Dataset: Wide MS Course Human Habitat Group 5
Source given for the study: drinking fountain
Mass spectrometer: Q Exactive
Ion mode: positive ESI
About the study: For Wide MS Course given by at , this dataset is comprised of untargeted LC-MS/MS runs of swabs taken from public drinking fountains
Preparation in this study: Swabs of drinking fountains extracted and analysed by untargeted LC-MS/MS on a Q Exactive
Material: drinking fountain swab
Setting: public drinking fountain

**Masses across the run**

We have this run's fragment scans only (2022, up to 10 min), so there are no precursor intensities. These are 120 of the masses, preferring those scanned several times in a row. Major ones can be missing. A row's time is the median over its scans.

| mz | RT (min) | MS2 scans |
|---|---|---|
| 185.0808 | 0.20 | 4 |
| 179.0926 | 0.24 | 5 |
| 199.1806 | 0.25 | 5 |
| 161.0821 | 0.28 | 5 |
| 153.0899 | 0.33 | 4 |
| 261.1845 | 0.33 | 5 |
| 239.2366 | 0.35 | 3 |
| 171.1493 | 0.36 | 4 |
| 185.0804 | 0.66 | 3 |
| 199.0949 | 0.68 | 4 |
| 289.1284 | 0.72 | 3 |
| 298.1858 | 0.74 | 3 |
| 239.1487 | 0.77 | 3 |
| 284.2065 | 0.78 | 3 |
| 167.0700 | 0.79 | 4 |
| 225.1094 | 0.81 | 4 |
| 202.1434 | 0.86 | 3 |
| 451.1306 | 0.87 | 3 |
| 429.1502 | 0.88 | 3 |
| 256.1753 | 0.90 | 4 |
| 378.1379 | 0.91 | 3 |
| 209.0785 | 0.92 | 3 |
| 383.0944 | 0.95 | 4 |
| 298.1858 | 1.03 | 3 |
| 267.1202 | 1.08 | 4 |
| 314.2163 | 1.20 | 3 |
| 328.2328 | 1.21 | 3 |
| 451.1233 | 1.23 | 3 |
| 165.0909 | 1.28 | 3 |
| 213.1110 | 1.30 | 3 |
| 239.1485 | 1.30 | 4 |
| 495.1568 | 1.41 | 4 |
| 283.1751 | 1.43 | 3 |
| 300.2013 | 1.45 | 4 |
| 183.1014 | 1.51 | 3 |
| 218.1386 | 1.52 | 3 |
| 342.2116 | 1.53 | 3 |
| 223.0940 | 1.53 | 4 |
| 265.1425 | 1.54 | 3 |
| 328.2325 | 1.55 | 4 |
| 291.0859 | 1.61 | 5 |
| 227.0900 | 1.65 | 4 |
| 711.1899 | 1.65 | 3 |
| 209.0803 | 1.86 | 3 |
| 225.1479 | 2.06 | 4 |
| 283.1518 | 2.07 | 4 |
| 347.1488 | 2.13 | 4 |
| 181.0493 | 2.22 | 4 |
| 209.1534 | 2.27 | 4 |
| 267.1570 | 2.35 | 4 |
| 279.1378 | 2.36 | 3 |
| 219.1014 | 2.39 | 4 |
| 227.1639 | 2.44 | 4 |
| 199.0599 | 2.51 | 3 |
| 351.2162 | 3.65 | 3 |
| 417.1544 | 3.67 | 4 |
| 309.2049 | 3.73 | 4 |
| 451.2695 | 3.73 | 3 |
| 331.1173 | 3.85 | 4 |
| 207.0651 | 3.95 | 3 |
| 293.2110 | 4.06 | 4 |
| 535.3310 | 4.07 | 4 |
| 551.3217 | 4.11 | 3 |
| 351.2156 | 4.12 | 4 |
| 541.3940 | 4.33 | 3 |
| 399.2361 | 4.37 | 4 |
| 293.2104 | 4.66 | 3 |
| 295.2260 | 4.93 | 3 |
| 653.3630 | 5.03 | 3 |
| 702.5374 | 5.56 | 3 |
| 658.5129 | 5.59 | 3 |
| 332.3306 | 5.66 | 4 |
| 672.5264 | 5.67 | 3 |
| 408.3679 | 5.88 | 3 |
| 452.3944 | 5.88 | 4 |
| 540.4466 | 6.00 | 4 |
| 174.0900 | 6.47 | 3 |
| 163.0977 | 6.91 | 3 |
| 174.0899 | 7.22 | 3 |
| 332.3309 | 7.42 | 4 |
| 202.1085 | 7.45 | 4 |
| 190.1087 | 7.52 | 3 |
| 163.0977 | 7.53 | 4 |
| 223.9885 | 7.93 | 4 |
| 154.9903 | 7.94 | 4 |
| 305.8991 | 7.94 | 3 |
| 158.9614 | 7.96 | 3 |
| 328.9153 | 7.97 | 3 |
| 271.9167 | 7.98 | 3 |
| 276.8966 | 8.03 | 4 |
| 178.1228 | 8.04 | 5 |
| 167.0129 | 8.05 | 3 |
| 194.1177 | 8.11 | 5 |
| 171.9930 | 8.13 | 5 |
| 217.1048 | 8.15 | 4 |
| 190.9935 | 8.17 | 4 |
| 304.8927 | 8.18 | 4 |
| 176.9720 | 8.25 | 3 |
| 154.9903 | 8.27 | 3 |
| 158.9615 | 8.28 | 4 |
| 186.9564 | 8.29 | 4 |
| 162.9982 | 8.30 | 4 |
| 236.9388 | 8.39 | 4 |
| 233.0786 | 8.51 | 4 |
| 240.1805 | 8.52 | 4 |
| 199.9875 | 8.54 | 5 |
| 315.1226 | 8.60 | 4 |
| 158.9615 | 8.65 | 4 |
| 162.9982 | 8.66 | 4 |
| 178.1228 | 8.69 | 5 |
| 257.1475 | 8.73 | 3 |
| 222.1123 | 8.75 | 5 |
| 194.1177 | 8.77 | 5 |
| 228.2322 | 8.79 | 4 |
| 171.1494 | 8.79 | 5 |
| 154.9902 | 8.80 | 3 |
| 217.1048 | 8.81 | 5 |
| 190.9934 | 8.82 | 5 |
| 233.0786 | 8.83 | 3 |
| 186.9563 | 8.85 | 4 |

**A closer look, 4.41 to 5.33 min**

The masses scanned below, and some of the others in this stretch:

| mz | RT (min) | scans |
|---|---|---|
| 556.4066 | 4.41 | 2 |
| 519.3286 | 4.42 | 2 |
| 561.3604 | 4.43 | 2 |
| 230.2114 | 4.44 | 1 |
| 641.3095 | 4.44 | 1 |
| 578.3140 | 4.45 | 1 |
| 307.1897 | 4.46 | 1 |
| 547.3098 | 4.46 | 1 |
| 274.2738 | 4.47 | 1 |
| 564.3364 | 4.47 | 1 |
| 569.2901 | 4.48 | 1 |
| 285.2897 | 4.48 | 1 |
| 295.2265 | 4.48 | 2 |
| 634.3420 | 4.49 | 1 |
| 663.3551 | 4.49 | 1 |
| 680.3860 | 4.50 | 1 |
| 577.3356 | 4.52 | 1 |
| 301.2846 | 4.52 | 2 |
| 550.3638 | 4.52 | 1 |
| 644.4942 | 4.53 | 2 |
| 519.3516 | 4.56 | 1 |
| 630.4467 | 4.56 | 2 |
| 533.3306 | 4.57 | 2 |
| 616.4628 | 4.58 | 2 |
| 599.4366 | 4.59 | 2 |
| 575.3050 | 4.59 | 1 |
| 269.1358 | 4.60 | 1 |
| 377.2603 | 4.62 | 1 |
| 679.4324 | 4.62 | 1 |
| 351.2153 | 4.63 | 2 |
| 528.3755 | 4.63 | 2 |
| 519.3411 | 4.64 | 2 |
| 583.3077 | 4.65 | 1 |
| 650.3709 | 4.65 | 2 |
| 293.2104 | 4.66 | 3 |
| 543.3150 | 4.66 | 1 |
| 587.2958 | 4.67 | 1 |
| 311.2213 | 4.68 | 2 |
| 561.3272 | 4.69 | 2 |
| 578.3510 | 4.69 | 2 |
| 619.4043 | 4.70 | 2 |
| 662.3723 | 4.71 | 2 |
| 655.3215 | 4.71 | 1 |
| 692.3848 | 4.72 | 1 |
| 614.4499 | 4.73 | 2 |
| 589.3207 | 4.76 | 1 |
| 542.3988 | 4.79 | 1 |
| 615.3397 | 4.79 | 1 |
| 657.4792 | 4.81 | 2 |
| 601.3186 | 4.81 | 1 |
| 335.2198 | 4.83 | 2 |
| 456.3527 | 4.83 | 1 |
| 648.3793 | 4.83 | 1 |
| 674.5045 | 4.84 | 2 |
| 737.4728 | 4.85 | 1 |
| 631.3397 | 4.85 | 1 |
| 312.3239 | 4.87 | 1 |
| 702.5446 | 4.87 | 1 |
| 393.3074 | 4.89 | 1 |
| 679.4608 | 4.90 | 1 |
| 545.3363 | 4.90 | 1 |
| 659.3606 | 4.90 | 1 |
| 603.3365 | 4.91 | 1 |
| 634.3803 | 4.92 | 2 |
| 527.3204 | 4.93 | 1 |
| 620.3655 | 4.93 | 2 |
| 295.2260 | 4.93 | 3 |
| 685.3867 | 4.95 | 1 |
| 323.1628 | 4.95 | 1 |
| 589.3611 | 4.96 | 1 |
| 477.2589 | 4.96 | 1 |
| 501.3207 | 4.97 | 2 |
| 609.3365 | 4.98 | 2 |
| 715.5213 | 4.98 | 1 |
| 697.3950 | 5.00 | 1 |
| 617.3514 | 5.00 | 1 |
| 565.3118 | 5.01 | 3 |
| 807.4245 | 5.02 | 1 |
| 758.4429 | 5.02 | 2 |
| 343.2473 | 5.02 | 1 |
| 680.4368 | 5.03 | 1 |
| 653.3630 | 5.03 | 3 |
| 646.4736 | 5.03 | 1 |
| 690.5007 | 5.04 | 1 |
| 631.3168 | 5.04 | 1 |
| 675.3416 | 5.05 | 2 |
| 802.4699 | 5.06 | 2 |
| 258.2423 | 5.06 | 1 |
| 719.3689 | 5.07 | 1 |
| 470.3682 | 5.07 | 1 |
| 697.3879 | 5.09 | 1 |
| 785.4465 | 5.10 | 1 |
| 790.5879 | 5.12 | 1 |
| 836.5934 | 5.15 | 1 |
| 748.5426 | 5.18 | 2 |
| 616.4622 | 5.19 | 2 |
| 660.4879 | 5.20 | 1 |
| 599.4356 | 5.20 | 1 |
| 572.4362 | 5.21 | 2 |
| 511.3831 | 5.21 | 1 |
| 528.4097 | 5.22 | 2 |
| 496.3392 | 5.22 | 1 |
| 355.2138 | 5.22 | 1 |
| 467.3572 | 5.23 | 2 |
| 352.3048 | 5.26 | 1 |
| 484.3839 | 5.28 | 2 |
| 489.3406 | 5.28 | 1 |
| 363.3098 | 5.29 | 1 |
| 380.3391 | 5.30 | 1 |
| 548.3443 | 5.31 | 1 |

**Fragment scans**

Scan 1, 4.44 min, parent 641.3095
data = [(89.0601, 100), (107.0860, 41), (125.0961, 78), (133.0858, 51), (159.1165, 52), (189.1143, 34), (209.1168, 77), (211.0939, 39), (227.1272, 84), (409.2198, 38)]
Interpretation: Fragments with one fitting formula: 159.1165 C12H15+, 125.0961 C8H13O+, 107.0860 C8H11+, 89.0601 C4H9O2+. Commonly read as 89.0601 (polyethylene glycol unit), though other structures fit. Formula: undetermined. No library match.

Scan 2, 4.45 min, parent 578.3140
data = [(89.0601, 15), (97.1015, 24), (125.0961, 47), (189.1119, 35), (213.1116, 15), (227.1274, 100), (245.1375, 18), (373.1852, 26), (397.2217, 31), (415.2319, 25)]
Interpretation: Best ion formula, uncertain: C27H48NO12+.
Peak assignments:
- 89.0601 C4H9O2+
- 97.1015 C7H13+
- 125.0961 C8H13O+
- 189.1119 C9H17O4+
- 213.1116 C11H17O4+
- 227.1274 C12H19O4+
- 245.1375 C12H21O5+
- 373.1852 C18H29O8+
- 397.2217 C21H33O7+
- 415.2319 C21H35O8+

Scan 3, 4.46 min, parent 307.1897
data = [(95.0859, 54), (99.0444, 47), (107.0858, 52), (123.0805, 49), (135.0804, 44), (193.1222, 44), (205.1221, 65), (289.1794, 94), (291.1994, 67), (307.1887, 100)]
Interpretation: Tentatively the lipid FA 18:5;O2 (C18H26O4, [M+H]+). Estimated probability 0.52.
Peak assignments:
- 95.0859 C7H11+
- 99.0444 C5H7O2+
- 107.0858 C8H11+
- 123.0805 C8H11O+
- 135.0804 C9H11O+
- 193.1222 C12H17O2+
- 205.1221 C13H17O2+
- 289.1794 C18H25O3+ (H2O lost)
- 307.1887 C18H27O4+ precursor

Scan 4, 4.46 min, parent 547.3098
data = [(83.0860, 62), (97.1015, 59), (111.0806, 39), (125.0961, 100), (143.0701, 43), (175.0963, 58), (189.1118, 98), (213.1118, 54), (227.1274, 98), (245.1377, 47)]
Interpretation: Best ion formula, uncertain: C27H47O11+.
Peak assignments:
- 83.0860 C6H11+
- 97.1015 C7H13+
- 111.0806 C7H11O+
- 125.0961 C8H13O+
- 143.0701 C7H11O3+
- 175.0963 C8H15O4+
- 189.1118 C9H17O4+
- 213.1118 C11H17O4+
- 227.1274 C12H19O4+
- 245.1377 C12H21O5+

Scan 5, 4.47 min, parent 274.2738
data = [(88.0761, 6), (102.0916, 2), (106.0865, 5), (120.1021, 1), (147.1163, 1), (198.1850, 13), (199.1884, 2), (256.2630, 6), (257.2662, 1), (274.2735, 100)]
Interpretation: Ion formula C16H36NO2+; adduct and structure open. Estimated probability 0.99.
Peak assignments:
- 256.2630 C16H34NO+ (H2O lost)
- 274.2735 C16H36NO2+ precursor

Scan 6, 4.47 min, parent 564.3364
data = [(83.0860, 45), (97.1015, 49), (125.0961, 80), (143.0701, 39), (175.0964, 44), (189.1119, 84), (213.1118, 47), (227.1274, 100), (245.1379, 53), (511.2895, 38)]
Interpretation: Best ion formula, uncertain: C27H50NO11+.
Peak assignments:
- 83.0860 C6H11+
- 97.1015 C7H13+
- 125.0961 C8H13O+
- 143.0701 C7H11O3+
- 175.0964 C8H15O4+
- 189.1119 C9H17O4+
- 213.1118 C11H17O4+
- 227.1274 C12H19O4+
- 245.1379 C12H21O5+
- 511.2895 C27H43O9+ (2 H2O + NH3 lost)

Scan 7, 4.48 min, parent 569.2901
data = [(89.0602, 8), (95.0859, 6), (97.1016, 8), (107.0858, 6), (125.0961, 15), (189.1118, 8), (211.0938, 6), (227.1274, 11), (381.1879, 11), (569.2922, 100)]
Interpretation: Best ion formula, uncertain: C27H46NaO11+. This ion alone may not settle the call. Estimated probability 0.51.
Peak assignments:
- 89.0602 C4H9O2+
- 95.0859 C7H11+
- 97.1016 C7H13+
- 107.0858 C8H11+
- 125.0961 C8H13O+
- 189.1118 C9H17O4+
- 211.0938 C9H16NaO4+
- 227.1274 C12H19O4+
- 381.1879 C18H30NaO7+
- 569.2922 C27H46NaO11+ precursor

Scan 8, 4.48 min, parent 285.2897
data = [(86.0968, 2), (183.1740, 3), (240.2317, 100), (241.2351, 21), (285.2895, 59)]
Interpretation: Likely N-[3-(Dimethylamino)propyl]dodecanamide, CCCCCCCCCCCC(=O)NCCCN(C)C or a close isomer (C17H36N2O, [M+H]+). Estimated probability 0.90.
Peak assignments:
- 240.2317 C15H30NO+ (C2H7N lost)
- 285.2895 C17H37N2O+ precursor

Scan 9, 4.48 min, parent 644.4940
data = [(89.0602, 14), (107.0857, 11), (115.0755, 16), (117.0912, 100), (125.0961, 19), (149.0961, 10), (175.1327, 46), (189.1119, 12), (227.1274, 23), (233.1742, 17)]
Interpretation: Fragments with one fitting formula: 149.0961 C10H13O+, 125.0961 C8H13O+, 117.0912 C6H13O2+, 115.0755 C6H11O2+, 107.0857 C8H11+, 89.0602 C4H9O2+. Formula: undetermined. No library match.

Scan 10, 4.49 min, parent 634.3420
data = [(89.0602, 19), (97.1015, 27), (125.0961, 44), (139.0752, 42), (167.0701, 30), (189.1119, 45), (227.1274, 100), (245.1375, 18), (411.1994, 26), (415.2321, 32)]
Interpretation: Best ion formula, uncertain: C30H52NO13+. Estimated probability 0.69.
Peak assignments:
- 89.0602 C4H9O2+
- 97.1015 C7H13+
- 125.0961 C8H13O+
- 139.0752 C8H11O2+
- 167.0701 C9H11O3+
- 189.1119 C9H17O4+
- 227.1274 C12H19O4+
- 245.1375 C12H21O5+
- 411.1994 C21H31O8+
- 415.2321 C21H35O8+

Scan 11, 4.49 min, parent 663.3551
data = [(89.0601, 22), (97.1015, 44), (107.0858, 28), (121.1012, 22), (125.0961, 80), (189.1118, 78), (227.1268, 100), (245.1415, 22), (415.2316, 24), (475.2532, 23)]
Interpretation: Likely formula C32H54O14 ([M+H]+, ion C32H55O14+). Estimated probability 0.89.
Peak assignments:
- 89.0601 C4H9O2+
- 97.1015 C7H13+
- 107.0858 C8H11+
- 121.1012 C9H13+
- 125.0961 C8H13O+
- 189.1118 C9H17O4+
- 227.1268 C12H19O4+
- 415.2316 C21H35O8+
- 475.2532 C23H39O10+

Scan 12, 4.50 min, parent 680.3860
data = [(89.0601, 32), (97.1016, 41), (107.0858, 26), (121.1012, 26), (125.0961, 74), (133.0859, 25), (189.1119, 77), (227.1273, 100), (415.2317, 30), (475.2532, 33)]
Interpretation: Best ion formula, uncertain: C32H58NO14+.
Peak assignments:
- 89.0601 C4H9O2+
- 97.1016 C7H13+
- 107.0858 C8H11+
- 121.1012 C9H13+
- 125.0961 C8H13O+
- 189.1119 C9H17O4+
- 227.1273 C12H19O4+
- 415.2317 C21H35O8+
- 475.2532 C23H39O10+

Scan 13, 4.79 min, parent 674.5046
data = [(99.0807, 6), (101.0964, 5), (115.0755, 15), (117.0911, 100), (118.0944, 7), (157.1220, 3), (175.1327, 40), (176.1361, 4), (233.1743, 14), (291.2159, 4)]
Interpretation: [M+NH4]+ of C33H68O12, probably PPG (11), CC(O)COC(C)COC(C)COC(C)COC(C)COC(C)COC(C)COC(C)COC(C)COC(C)COC(C)CO. Estimated probability 0.71. Likely class: Organooxygen compounds.
Chance of each structure for C33H68O12 [M+NH4]+:
- PPG (11), CC(O)COC(C)COC(C)COC(C)COC(C)COC(C)COC(C)COC(C)COC(C)COC(C)COC(C)CO, p=71%
- not listed, p=29%
Peak assignments:
- 99.0807 C6H11O+
- 101.0964 C6H13O+
- 115.0755 C6H11O2+
- 117.0911 C6H13O2+
- 175.1327 C9H19O3+
- 233.1743 C12H25O4+

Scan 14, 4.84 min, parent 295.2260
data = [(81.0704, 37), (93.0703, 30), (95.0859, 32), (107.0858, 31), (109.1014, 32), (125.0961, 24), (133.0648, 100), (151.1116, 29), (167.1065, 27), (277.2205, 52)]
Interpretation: Likely formula C18H30O3 ([M+H]+, ion C18H31O3+). Estimated probability 0.92.
Peak assignments:
- 81.0704 C6H9+
- 93.0703 C7H9+
- 95.0859 C7H11+
- 107.0858 C8H11+
- 109.1014 C8H13+
- 125.0961 C8H13O+
- 133.0648 C9H9O+
- 151.1116 C10H15O+
- 167.1065 C10H15O2+

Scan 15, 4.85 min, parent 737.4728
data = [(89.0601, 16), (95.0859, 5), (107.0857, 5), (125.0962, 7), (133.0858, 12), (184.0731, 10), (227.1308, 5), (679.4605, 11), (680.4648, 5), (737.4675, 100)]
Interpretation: Fragments with one fitting formula: 125.0962 C8H13O+, 107.0857 C8H11+, 95.0859 C7H11+, 89.0601 C4H9O2+. Commonly read as 89.0601 (polyethylene glycol unit), though other structures fit. Formula: undetermined. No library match.

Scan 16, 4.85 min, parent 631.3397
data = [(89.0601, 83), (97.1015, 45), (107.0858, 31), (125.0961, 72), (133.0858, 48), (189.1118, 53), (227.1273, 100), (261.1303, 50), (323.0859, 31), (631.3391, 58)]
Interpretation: Fragments with one fitting formula: 125.0961 C8H13O+, 107.0858 C8H11+, 97.1015 C7H13+, 89.0601 C4H9O2+. Commonly read as 89.0601 (polyethylene glycol unit), though other structures fit. Formula: undetermined. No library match.

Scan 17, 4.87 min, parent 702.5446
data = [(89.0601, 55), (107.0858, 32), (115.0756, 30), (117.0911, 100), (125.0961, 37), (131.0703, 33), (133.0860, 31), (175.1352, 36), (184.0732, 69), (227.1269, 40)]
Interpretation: The ion is best explained as C39H77NO7P+.
Peak assignments:
- 107.0858 C8H11+
- 115.0756 C6H11O2+
- 117.0911 C6H13O2+
- 125.0961 C8H13O+
- 131.0703 C6H11O3+
- 175.1352 C12H17N+•
- 184.0732 C5H15NO4P+
- 227.1269 C12H19O4+

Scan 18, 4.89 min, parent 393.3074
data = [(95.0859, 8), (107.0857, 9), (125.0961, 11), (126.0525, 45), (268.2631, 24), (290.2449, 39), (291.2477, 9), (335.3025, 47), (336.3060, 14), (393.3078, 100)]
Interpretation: [M+Na]+ of C21H42N2O3; a weak lead is Myristamidopropyl betaine, CCCCCCCCCCCCCC(=O)NCCC[N+](C)(C)CC(=O)[O-] or something close to it. This scan alone may not settle the call. Estimated probability 0.60.
Peak assignments:
- 95.0859 C7H11+
- 107.0857 C8H11+
- 125.0961 C8H13O+
- 126.0525 C4H9NNaO2+
- 268.2631 C17H34NO+
- 290.2449 C17H33NNaO+
- 335.3025 C19H40N2NaO+ (C2H2O2 lost)
- 393.3078 C21H42N2NaO3+ precursor

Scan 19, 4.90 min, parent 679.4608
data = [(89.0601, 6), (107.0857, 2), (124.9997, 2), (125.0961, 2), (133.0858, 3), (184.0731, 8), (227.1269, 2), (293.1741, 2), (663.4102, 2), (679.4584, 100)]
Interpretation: Appears at about the same time as scan 13, and the two masses fit one molecule, C33H68O12, as [M+NH4]+ there and [M+Na]+ here. From this scan alone: Fragments with one fitting formula: 125.0961 C8H13O+, 107.0857 C8H11+, 89.0601 C4H9O2+. Commonly read as 89.0601 (polyethylene glycol unit), though other structures fit. Formula: undetermined. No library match.

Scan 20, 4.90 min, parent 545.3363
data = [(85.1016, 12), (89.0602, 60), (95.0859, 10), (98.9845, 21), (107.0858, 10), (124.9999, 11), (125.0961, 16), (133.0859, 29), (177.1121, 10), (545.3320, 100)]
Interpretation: Fragments with one fitting formula: 125.0961 C8H13O+, 107.0858 C8H11+, 95.0859 C7H11+, 89.0602 C4H9O2+, 85.1016 C6H13+. Commonly read as 89.0602 (polyethylene glycol unit), though other structures fit. Formula: undetermined. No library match.

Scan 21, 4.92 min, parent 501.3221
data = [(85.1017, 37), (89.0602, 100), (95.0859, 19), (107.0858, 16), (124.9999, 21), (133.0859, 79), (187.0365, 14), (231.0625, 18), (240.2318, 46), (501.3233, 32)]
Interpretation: Best ion formula, uncertain: C30H45O6+. This ion alone may not settle the call. Estimated probability 0.55.
Peak assignments:
- 85.1017 C6H13+
- 95.0859 C7H11+
- 107.0858 C8H11+
- 501.3233 C30H45O6+ precursor

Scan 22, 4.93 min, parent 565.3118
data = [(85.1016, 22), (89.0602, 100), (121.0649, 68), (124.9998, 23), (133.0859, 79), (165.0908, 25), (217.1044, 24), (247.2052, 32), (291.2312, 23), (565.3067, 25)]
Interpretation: Likely formula C27H49O10P ([M+H]+, ion C27H50O10P+). Estimated probability 0.71.
Chance of each structure for C27H49O10P [M+H]+:
- CCCCCCCCCc1ccc(OCCOCCOCCOCCOCCOCCOP(=O)(O)O)cc1, p=37%
- CCCCCCCCCc1ccccc1OCCOCCOCCOCCOCCOCCOP(=O)(O)O, p=12%
- CC(C)CC(C)CC(C)c1ccccc1OCCOCCOCCOCCOCCOCCOP(=O)(O)O, p=4%
- not listed, p=47%
Peak assignments:
- 85.1016 C6H13+
- 89.0602 C4H9O2+
- 121.0649 C8H9O+
- 124.9998 C2H6O4P+
- 165.0908 C10H13O2+
- 247.2052 C17H27O+
- 291.2312 C19H31O2+

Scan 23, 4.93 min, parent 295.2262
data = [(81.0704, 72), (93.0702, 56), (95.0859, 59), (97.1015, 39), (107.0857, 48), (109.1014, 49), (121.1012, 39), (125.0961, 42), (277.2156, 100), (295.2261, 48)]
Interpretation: Ion formula C18H31O3+; adduct and structure open. Estimated probability 1.00.
Peak assignments:
- 81.0704 C6H9+
- 93.0702 C7H9+
- 95.0859 C7H11+
- 97.1015 C7H13+
- 107.0857 C8H11+
- 109.1014 C8H13+
- 121.1012 C9H13+
- 125.0961 C8H13O+
- 277.2156 C18H29O2+ (H2O lost)
- 295.2261 C18H31O3+ precursor

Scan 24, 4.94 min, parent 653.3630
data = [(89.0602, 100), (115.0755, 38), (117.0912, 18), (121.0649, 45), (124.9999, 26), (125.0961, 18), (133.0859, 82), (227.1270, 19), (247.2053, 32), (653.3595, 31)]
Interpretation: Best ion formula, uncertain: C31H58O12P+. This scan alone may not settle the call. Estimated probability 0.73.
Chance of each structure for C31H57O12P [M+H]+:
- CCCCCCCCCc1ccc(OCCOCCOCCOCCOCCOCCOCCOCCOP(=O)(O)O)cc1, p=26%
- CCCCCCCCCc1ccccc1OCCOCCOCCOCCOCCOCCOCCOCCOP(=O)(O)O, p=3%
- not listed, p=71%
Peak assignments:
- 89.0602 C4H9O2+
- 115.0755 C6H11O2+
- 117.0912 C6H13O2+
- 121.0649 C8H9O+
- 124.9999 C2H6O4P+
- 125.0961 C8H13O+
- 227.1270 C12H19O4+
- 247.2053 C17H27O+
- 653.3595 C31H58O12P+ precursor

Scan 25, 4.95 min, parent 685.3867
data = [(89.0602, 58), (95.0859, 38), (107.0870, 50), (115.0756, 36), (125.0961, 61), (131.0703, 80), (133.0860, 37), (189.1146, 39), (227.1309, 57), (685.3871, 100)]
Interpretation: Fragments with one fitting formula: 131.0703 C6H11O3+, 125.0961 C8H13O+, 115.0756 C6H11O2+, 95.0859 C7H11+, 89.0602 C4H9O2+. Commonly read as 89.0602 (polyethylene glycol unit), though other structures fit. Formula: undetermined. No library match.

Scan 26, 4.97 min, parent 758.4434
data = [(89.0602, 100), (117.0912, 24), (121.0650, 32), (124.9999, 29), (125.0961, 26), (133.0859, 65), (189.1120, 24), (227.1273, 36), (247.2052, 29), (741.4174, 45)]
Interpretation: [M+NH4]+ of C35H65O14P; a weak lead is CCCCCCCCCc1ccc(OCCOCCOCCOCCOCCOCCOCCOCCOCCOCCOP(=O)(O)O)cc1 or something close to it. Estimated probability 0.50.
Chance of each structure for C35H65O14P [M+NH4]+:
- CCCCCCCCCc1ccc(OCCOCCOCCOCCOCCOCCOCCOCCOCCOCCOP(=O)(O)O)cc1, p=34%
- CCCCCCCCCc1ccccc1OCCOCCOCCOCCOCCOCCOCCOCCOCCOCCOP(=O)(O)O, p=15%
- not listed, p=51%
Peak assignments:
- 89.0602 C4H9O2+
- 117.0912 C6H13O2+
- 121.0650 C8H9O+
- 124.9999 C2H6O4P+
- 125.0961 C8H13O+
- 189.1120 C9H17O4+
- 227.1273 C12H19O4+
- 247.2052 C17H27O+
- 741.4174 C35H66O14P+ (NH3 lost)

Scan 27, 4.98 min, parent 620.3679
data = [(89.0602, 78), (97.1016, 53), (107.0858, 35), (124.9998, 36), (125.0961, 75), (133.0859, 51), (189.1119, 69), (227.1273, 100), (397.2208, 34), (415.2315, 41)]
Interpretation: Fragments with one fitting formula: 125.0961 C8H13O+, 107.0858 C8H11+, 97.1016 C7H13+, 89.0602 C4H9O2+. Commonly read as 89.0602 (polyethylene glycol unit), though other structures fit. Formula: undetermined. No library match.

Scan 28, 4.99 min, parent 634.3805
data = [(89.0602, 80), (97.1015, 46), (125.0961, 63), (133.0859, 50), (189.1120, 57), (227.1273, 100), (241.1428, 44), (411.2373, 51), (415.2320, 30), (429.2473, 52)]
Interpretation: Best ion formula, uncertain: C31H56NO12+.
Peak assignments:
- 89.0602 C4H9O2+
- 97.1015 C7H13+
- 125.0961 C8H13O+
- 189.1120 C9H17O4+
- 227.1273 C12H19O4+
- 241.1428 C13H21O4+
- 411.2373 C22H35O7+
- 415.2320 C21H35O8+
- 429.2473 C22H37O8+

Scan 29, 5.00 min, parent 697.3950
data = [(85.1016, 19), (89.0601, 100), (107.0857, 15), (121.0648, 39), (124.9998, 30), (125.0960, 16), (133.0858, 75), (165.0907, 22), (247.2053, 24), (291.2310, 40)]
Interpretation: Fragments with one fitting formula: 125.0960 C8H13O+, 121.0648 C8H9O+, 107.0857 C8H11+, 89.0601 C4H9O2+, 85.1016 C6H13+. Commonly read as 89.0601 (polyethylene glycol unit), though other structures fit. Formula: undetermined. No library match.

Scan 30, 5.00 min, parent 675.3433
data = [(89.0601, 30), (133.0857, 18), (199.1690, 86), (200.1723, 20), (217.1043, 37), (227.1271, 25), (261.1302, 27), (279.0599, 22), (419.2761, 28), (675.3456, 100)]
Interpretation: Best ion formula, uncertain: C31H57NaO12P+. This ion alone may not settle the call. Estimated probability 0.55.
Peak assignments:
- 89.0601 C4H9O2+
- 199.1690 C12H23O2+
- 217.1043 C8H18NaO5+
- 227.1271 C12H19O4+
- 261.1302 C10H22NaO6+
- 279.0599 C8H17NaO7P+
- 419.2761 C23H40NaO5+
- 675.3456 C31H57NaO12P+ precursor

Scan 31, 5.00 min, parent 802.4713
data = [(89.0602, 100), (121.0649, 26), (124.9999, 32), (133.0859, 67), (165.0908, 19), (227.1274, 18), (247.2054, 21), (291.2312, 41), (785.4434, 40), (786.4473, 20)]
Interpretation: Mass differences fit NH3 to 785.4434. Fragments with one fitting formula: 121.0649 C8H9O+, 89.0602 C4H9O2+. Commonly read as 89.0602 (polyethylene glycol unit), though other structures fit. Formula: undetermined. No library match.

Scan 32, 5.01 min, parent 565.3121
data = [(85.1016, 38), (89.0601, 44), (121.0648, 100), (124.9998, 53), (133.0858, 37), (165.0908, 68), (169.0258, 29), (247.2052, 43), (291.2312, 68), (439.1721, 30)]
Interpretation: Best ion formula, uncertain: C27H50O10P+. Estimated probability 0.54.
Chance of each structure for C27H49O10P [M+H]+:
- CCCCCCCCCc1ccccc1OCCOCCOCCOCCOCCOCCOP(=O)(O)O, p=10%
- CCCCCCCCCc1ccc(OCCOCCOCCOCCOCCOCCOP(=O)(O)O)cc1, p=5%
- not listed, p=85%
Peak assignments:
- 85.1016 C6H13+
- 89.0601 C4H9O2+
- 121.0648 C8H9O+
- 124.9998 C2H6O4P+
- 165.0908 C10H13O2+
- 169.0258 C4H10O5P+
- 247.2052 C17H27O+
- 291.2312 C19H31O2+
- 439.1721 C18H32O10P+

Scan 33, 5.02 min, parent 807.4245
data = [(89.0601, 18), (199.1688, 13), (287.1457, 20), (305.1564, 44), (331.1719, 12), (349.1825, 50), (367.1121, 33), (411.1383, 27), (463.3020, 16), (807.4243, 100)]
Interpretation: Fragments with one fitting formula: 89.0601 C4H9O2+. Commonly read as 89.0601 (polyethylene glycol unit), though other structures fit. Formula: undetermined. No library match.

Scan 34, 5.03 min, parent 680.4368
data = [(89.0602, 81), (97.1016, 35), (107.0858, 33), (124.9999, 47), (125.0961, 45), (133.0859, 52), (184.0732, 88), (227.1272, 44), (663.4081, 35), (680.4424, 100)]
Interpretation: Fragments with one fitting formula: 125.0961 C8H13O+, 107.0858 C8H11+, 97.1016 C7H13+, 89.0602 C4H9O2+. Commonly read as 89.0602 (polyethylene glycol unit), though other structures fit. Formula: undetermined. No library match.

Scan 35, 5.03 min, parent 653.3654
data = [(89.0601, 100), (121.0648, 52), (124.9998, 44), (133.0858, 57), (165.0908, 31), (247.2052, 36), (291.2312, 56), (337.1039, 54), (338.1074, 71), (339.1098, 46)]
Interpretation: [M+H]+ of C31H57O12P; a weak lead is CCCCCCCCCc1ccc(OCCOCCOCCOCCOCCOCCOCCOCCOP(=O)(O)O)cc1 or something close to it. Estimated probability 0.52. Likely class: Phenol ethers.
Chance of each structure for C31H57O12P [M+H]+:
- CCCCCCCCCc1ccc(OCCOCCOCCOCCOCCOCCOCCOCCOP(=O)(O)O)cc1, p=40%
- CCCCCCCCCc1ccccc1OCCOCCOCCOCCOCCOCCOCCOCCOP(=O)(O)O, p=4%
- not listed, p=56%
Peak assignments:
- 89.0601 C4H9O2+
- 121.0648 C8H9O+
- 124.9998 C2H6O4P+
- 165.0908 C10H13O2+
- 247.2052 C17H27O+
- 291.2312 C19H31O2+
- 337.1039 C13H22O8P+

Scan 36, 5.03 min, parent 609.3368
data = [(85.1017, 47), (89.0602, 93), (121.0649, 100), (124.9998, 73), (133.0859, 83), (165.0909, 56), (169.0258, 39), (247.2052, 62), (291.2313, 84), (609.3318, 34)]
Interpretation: Fragments with one fitting formula: 121.0649 C8H9O+, 89.0602 C4H9O2+, 85.1017 C6H13+. Commonly read as 89.0602 (polyethylene glycol unit), though other structures fit. Formula: undetermined. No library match.

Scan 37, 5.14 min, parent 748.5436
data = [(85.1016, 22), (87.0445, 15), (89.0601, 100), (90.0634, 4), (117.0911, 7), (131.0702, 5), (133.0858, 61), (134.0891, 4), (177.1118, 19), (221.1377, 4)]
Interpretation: Best ion formula, uncertain: C36H78NO14+. This scan alone may not settle the call. Estimated probability 0.72.
Chance of each structure for C36H74O14 [M+NH4]+:
- CCCCCCCCCCOCCOCCOCCOCCOCCOCCOCCOCCOCCOCCOCCOCCOCCO, p=37%
- not listed, p=63%
Peak assignments:
- 85.1016 C6H13+
- 87.0445 C4H7O2+
- 89.0601 C4H9O2+
- 117.0911 C6H13O2+
- 131.0702 C6H11O3+
- 177.1118 C8H17O4+
- 221.1377 C10H21O5+

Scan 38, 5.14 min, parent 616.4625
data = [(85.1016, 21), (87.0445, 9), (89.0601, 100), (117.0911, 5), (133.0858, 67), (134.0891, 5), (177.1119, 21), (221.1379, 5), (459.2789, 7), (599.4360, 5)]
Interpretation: [M+NH4]+ of C30H62O11; a weak lead is CCCCCCCCCCOCCOCCOCCOCCOCCOCCOCCOCCOCCOCCO or something close to it. Estimated probability 0.60.
Peak assignments:
- 85.1016 C6H13+
- 87.0445 C4H7O2+
- 89.0601 C4H9O2+
- 117.0911 C6H13O2+
- 177.1119 C8H17O4+
- 221.1379 C10H21O5+
- 459.2789 C20H43O11+
- 599.4360 C30H63O11+ (NH3 lost)

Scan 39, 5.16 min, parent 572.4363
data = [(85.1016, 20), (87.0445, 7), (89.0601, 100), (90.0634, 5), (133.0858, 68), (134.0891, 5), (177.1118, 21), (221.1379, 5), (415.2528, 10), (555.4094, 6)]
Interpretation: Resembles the [M+NH4]+ spectrum of Polidocanol (CCCCCCCCCCCCOCCOCCOCCOCCOCCOCCOCCOCCOCCO, m/z 600.4681); the precursor differs by -C2H4. Formula C28H58O10, [M+NH4]+. Most simply C2H4 fewer (chain two carbons shorter), position undetermined. Treat the relationship as a lead only.
Peak assignments:
- 85.1016 C6H13+
- 87.0445 C4H7O2+
- 89.0601 C4H9O2+
- 177.1118 C8H17O4+
- 221.1379 C10H21O5+
- 415.2528 C18H39O10+
- 555.4094 C28H59O10+ (NH3 lost)

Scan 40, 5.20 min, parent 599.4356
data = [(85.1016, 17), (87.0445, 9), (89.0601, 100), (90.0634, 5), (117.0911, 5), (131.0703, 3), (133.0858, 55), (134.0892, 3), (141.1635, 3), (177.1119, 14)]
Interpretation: Elutes with scan 38, and the two masses fit one molecule, C30H62O11, as [M+NH4]+ there and [M+H]+ here. [M+H]+ of C30H62O11; a weak lead is CCCCCCCCCCOCCOCCOCCOCCOCCOCCOCCOCCOCCOCCO or something close to it. Estimated probability 0.58. Likely class: Organooxygen compounds.
Peak assignments:
- 85.1016 C6H13+
- 87.0445 C4H7O2+
- 89.0601 C4H9O2+
- 117.0911 C6H13O2+
- 177.1119 C8H17O4+

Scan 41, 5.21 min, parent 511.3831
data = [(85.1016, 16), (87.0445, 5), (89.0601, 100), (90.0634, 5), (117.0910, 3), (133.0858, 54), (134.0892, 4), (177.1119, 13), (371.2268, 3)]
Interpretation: [M+H]+ of C26H54O9; a weak lead is CCCCCCCCCCOCCOCCOCCOCCOCCOCCOCCOCCO or something close to it. Estimated probability 0.60.
Peak assignments:
- 85.1016 C6H13+
- 87.0445 C4H7O2+
- 89.0601 C4H9O2+
- 177.1119 C8H17O4+

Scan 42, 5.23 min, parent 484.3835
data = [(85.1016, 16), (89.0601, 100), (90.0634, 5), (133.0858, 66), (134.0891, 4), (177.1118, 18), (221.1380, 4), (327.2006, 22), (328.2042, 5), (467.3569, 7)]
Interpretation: [M+NH4]+ of C24H50O8; a weak lead is CCCCCCCCCCOCCOCCOCCOCCOCCOCCOCCO or something close to it. Estimated probability 0.65.
Peak assignments:
- 85.1016 C6H13+
- 89.0601 C4H9O2+
- 177.1118 C8H17O4+
- 327.2006 C14H31O8+
- 467.3569 C24H51O8+ (NH3 lost)

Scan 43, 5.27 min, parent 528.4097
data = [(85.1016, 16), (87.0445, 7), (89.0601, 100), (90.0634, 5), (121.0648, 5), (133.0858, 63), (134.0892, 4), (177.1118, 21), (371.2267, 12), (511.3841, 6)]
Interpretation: Elutes with scan 41, and together they fit one molecule, C26H54O9, as [M+H]+ there and [M+NH4]+ here. [M+NH4]+ of C26H54O9; a weak lead is CCCCCCCCCCOCCOCCOCCOCCOCCOCCOCCOCCO or something close to it. Estimated probability 0.68.
Peak assignments:
- 85.1016 C6H13+
- 87.0445 C4H7O2+
- 89.0601 C4H9O2+
- 121.0648 C8H9O+
- 177.1118 C8H17O4+
- 371.2267 C16H35O9+
- 511.3841 C26H55O9+ (NH3 lost)

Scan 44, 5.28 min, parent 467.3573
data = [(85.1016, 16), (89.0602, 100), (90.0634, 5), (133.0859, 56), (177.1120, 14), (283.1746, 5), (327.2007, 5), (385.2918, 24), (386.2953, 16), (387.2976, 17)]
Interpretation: Appears at about the same time as scan 42, and the two masses fit one molecule, C24H50O8, as [M+NH4]+ there and [M+H]+ here. The ion is then C24H51O8+.
Chance of each structure for C24H50O8 [M+H]+:
- CCCCCCCCCCOCCOCCOCCOCCOCCOCCOCCO, p=47%
- not listed, p=53%
Peak assignments:
- 85.1016 C6H13+
- 89.0602 C4H9O2+
- 177.1120 C8H17O4+
- 283.1746 C12H27O7+
- 327.2007 C14H31O8+

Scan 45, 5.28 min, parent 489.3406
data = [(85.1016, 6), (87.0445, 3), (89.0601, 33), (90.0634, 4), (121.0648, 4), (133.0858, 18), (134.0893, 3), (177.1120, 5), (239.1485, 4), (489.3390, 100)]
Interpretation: Elutes with scan 42, and together they fit one molecule, C24H50O8, as [M+NH4]+ there and [M+Na]+ here. The ion is then C24H50NaO8+.
Peak assignments:
- 85.1016 C6H13+
- 87.0445 C4H7O2+
- 89.0601 C4H9O2+
- 121.0648 C8H9O+
- 177.1120 C8H17O4+
- 239.1485 C10H23O6+
- 489.3390 C24H50NaO8+ precursor

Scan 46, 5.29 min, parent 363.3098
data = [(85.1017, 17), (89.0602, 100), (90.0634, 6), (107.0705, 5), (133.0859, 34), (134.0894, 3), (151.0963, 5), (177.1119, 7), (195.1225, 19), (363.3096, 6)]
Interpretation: Ion formula C20H43O5+; adduct and structure open. Estimated probability 1.00.
Peak assignments:
- 85.1017 C6H13+
- 107.0705 C4H11O3+
- 151.0963 C6H15O4+
- 195.1225 C8H19O5+
- 363.3096 C20H43O5+ precursor

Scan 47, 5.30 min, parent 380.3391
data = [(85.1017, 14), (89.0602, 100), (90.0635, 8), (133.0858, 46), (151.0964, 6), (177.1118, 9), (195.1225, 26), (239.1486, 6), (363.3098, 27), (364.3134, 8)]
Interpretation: Likely 3,6,9,12-Tetraoxatetracosan-1-ol, CCCCCCCCCCCCOCCOCCOCCOCCO or a close isomer (C20H42O5, [M+NH4]+). Estimated probability 0.82.
Peak assignments:
- 85.1017 C6H13+
- 151.0964 C6H15O4+
- 195.1225 C8H19O5+
- 363.3098 C20H43O5+ (NH3 lost)

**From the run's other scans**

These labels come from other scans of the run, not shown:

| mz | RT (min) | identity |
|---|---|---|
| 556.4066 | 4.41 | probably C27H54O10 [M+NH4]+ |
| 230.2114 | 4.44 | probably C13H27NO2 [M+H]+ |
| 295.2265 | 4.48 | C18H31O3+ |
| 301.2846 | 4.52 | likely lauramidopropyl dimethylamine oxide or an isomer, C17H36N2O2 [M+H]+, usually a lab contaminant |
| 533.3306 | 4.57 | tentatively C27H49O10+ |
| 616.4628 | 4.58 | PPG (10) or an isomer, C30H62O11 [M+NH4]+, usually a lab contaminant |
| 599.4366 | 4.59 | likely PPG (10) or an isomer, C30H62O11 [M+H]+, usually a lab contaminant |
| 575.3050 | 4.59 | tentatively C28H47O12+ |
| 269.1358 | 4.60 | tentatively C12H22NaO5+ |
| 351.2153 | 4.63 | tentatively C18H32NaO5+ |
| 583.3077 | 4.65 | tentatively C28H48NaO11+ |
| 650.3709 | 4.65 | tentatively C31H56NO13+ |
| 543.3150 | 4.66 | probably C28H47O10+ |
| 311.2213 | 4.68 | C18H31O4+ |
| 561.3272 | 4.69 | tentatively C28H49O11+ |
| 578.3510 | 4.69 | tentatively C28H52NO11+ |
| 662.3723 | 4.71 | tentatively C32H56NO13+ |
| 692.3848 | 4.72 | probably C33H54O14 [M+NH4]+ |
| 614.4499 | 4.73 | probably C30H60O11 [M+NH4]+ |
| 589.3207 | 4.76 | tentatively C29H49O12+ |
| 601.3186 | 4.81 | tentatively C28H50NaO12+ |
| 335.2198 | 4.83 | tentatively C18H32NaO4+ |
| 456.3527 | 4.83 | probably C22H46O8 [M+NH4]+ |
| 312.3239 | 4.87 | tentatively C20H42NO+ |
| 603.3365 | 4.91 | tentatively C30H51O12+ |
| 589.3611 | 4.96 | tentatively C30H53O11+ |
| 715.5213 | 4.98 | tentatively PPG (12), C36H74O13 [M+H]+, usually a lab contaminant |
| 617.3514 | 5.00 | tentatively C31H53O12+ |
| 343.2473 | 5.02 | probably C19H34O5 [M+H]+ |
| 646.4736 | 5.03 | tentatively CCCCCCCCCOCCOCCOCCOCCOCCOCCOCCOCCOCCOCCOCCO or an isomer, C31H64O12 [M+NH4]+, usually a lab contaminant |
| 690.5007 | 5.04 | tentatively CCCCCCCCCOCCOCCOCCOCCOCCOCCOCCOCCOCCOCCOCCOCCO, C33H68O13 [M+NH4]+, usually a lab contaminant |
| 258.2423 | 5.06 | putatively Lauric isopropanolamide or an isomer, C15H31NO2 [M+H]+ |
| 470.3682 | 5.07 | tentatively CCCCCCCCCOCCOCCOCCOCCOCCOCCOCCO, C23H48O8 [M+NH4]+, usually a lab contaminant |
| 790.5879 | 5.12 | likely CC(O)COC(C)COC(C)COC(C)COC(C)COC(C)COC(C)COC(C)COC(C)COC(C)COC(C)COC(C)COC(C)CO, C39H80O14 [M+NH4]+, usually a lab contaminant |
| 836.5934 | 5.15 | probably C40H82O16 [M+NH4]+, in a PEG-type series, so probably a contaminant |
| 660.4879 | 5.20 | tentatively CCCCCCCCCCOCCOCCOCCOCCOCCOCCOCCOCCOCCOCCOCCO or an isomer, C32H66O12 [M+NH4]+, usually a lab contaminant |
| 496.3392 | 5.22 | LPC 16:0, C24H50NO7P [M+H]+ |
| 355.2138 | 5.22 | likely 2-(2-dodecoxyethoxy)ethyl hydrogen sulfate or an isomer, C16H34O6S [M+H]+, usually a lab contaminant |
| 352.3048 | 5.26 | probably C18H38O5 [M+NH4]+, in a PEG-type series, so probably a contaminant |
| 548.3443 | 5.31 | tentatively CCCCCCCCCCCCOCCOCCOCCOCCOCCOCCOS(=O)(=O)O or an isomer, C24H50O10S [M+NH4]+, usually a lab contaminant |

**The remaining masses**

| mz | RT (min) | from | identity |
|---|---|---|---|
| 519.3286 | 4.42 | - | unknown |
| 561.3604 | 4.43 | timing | probably [M+Na]+ of the molecule that gives 556.4066 (C27H54O10) |
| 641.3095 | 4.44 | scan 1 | unknown |
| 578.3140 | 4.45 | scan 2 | tentatively C27H48NO12+ |
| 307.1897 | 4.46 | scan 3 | tentatively FA 18:5;O2, C18H26O4 [M+H]+ |
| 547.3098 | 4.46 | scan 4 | tentatively C27H47O11+ |
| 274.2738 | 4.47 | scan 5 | C16H36NO2+ |
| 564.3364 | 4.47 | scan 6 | tentatively C27H50NO11+ |
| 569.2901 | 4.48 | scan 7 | tentatively C27H46NaO11+ |
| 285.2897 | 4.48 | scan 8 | likely N-[3-(Dimethylamino)propyl]dodecanamide or an isomer, C17H36N2O [M+H]+, usually a lab contaminant |
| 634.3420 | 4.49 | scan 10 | tentatively C30H52NO13+ |
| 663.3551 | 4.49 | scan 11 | probably C32H54O14 [M+H]+ |
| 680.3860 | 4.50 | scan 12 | tentatively C32H58NO14+ |
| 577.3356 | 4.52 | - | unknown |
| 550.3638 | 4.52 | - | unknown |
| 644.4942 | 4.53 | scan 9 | unknown |
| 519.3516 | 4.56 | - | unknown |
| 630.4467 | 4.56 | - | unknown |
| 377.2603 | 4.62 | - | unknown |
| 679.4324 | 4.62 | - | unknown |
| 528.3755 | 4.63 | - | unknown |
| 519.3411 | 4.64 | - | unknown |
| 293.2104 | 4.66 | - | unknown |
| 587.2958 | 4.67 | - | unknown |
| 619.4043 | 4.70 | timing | probably [M+Na]+ of the molecule that gives 614.4499 (C30H60O11) |
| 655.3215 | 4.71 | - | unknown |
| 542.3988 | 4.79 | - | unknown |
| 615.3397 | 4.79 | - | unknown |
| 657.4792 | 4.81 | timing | probably [M+H]+ of the molecule that gives 674.5045 (likely PPG (11)), usually a lab contaminant |
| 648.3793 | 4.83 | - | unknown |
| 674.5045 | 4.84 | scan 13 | likely PPG (11), C33H68O12 [M+NH4]+, usually a lab contaminant |
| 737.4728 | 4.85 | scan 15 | unknown |
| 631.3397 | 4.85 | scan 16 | unknown |
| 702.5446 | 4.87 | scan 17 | C39H77NO7P+ |
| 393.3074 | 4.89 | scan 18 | tentatively Myristamidopropyl betaine or an isomer, C21H42N2O3 [M+Na]+, usually a lab contaminant |
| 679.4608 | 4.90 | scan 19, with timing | probably [M+Na]+ of the molecule that gives 674.5045 (likely PPG (11)), usually a lab contaminant |
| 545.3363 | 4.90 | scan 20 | unknown |
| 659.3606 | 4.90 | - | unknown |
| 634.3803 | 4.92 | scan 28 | tentatively C31H56NO12+ |
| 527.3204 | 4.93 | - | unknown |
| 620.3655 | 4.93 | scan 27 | unknown |
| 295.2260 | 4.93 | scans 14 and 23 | probably C18H30O3 [M+H]+ |
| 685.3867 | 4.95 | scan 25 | unknown |
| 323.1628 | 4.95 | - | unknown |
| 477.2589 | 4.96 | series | likely a PEG-type polymer or detergent, one of a series 44.026 Da apart in neutral mass |
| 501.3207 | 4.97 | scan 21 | tentatively C30H45O6+ |
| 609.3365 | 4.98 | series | likely a PEG-type polymer or detergent, one of a series 44.026 Da apart in neutral mass |
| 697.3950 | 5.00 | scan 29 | unknown |
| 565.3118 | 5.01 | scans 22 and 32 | probably C27H49O10P [M+H]+, in a PEG-type series, so probably a contaminant |
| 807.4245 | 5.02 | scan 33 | unknown |
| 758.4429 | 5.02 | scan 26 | tentatively CCCCCCCCCc1ccc(OCCOCCOCCOCCOCCOCCOCCOCCOCCOCCOP(=O)(O)O)cc1 or an isomer, C35H65O14P [M+NH4]+, usually a lab contaminant |
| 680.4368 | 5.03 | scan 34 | unknown |
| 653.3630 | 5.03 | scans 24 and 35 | tentatively CCCCCCCCCc1ccc(OCCOCCOCCOCCOCCOCCOCCOCCOP(=O)(O)O)cc1 or an isomer, C31H57O12P [M+H]+, usually a lab contaminant |
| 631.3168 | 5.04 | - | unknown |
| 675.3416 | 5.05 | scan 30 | tentatively C31H57NaO12P+ |
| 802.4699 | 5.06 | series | likely a PEG-type polymer or detergent, one of a series 44.026 Da apart in neutral mass |
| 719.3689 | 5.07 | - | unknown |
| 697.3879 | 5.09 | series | likely a PEG-type polymer or detergent, one of a series 44.026 Da apart in neutral mass |
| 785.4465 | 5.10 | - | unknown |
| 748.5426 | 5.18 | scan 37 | tentatively C36H78NO14+, in a PEG-type series, so probably a contaminant |
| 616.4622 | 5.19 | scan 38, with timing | probably [M+NH4]+ of the molecule that gives 599.4356 (tentatively CCCCCCCCCCOCCOCCOCCOCCOCCOCCOCCOCCOCCOCCO or an isomer), usually a lab contaminant |
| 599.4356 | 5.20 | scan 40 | tentatively CCCCCCCCCCOCCOCCOCCOCCOCCOCCOCCOCCOCCOCCO or an isomer, C30H62O11 [M+H]+, usually a lab contaminant |
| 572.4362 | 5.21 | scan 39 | probably C28H58O10 [M+NH4]+, in a PEG-type series, so probably a contaminant |
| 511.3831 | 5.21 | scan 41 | tentatively CCCCCCCCCCOCCOCCOCCOCCOCCOCCOCCOCCO or an isomer, C26H54O9 [M+H]+, usually a lab contaminant |
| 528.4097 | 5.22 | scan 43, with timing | probably [M+NH4]+ of the molecule that gives 511.3831 (tentatively CCCCCCCCCCOCCOCCOCCOCCOCCOCCOCCOCCO or an isomer), usually a lab contaminant |
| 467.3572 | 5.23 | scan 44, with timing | probably [M+H]+ of the molecule that gives 484.3839 (tentatively CCCCCCCCCCOCCOCCOCCOCCOCCOCCOCCO or an isomer), usually a lab contaminant |
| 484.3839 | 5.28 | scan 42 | tentatively CCCCCCCCCCOCCOCCOCCOCCOCCOCCOCCO or an isomer, C24H50O8 [M+NH4]+, usually a lab contaminant |
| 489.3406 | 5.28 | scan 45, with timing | probably [M+Na]+ of the molecule that gives 484.3839 (tentatively CCCCCCCCCCOCCOCCOCCOCCOCCOCCOCCO or an isomer), usually a lab contaminant |
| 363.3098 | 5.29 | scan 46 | C20H43O5+, in a PEG-type series, so probably a contaminant |
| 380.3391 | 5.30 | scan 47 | likely 3,6,9,12-Tetraoxatetracosan-1-ol or an isomer, C20H42O5 [M+NH4]+, usually a lab contaminant |

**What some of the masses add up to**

- At 4.41 min, 2 masses probably come from one molecule, C27H54O10: 556.4066 [M+NH4]+ and 561.3604 [M+Na]+.
- At 4.73 min, 2 masses probably come from one molecule, C30H60O11: 614.4499 [M+NH4]+ and 619.4043 [M+Na]+.
- At 4.84 min, 3 masses probably come from one molecule, likely PPG (11) (C33H68O12), usually a lab contaminant: 674.5045 [M+NH4]+, 657.4792 [M+H]+ and 679.4608 [M+Na]+.
- At 5.20 min, 2 masses probably come from one molecule, tentatively CCCCCCCCCCOCCOCCOCCOCCOCCOCCOCCOCCOCCOCCO or an isomer (C30H62O11), usually a lab contaminant: 599.4356 [M+H]+ and 616.4622 [M+NH4]+.
- At 5.21 min, 2 masses probably come from one molecule, tentatively CCCCCCCCCCOCCOCCOCCOCCOCCOCCOCCOCCO or an isomer (C26H54O9), usually a lab contaminant: 511.3831 [M+H]+ and 528.4097 [M+NH4]+.
- At 5.28 min, 3 masses probably come from one molecule, tentatively CCCCCCCCCCOCCOCCOCCOCCOCCOCCOCCO or an isomer (C24H50O8), usually a lab contaminant: 484.3839 [M+NH4]+, 467.3572 [M+H]+ and 489.3406 [M+Na]+.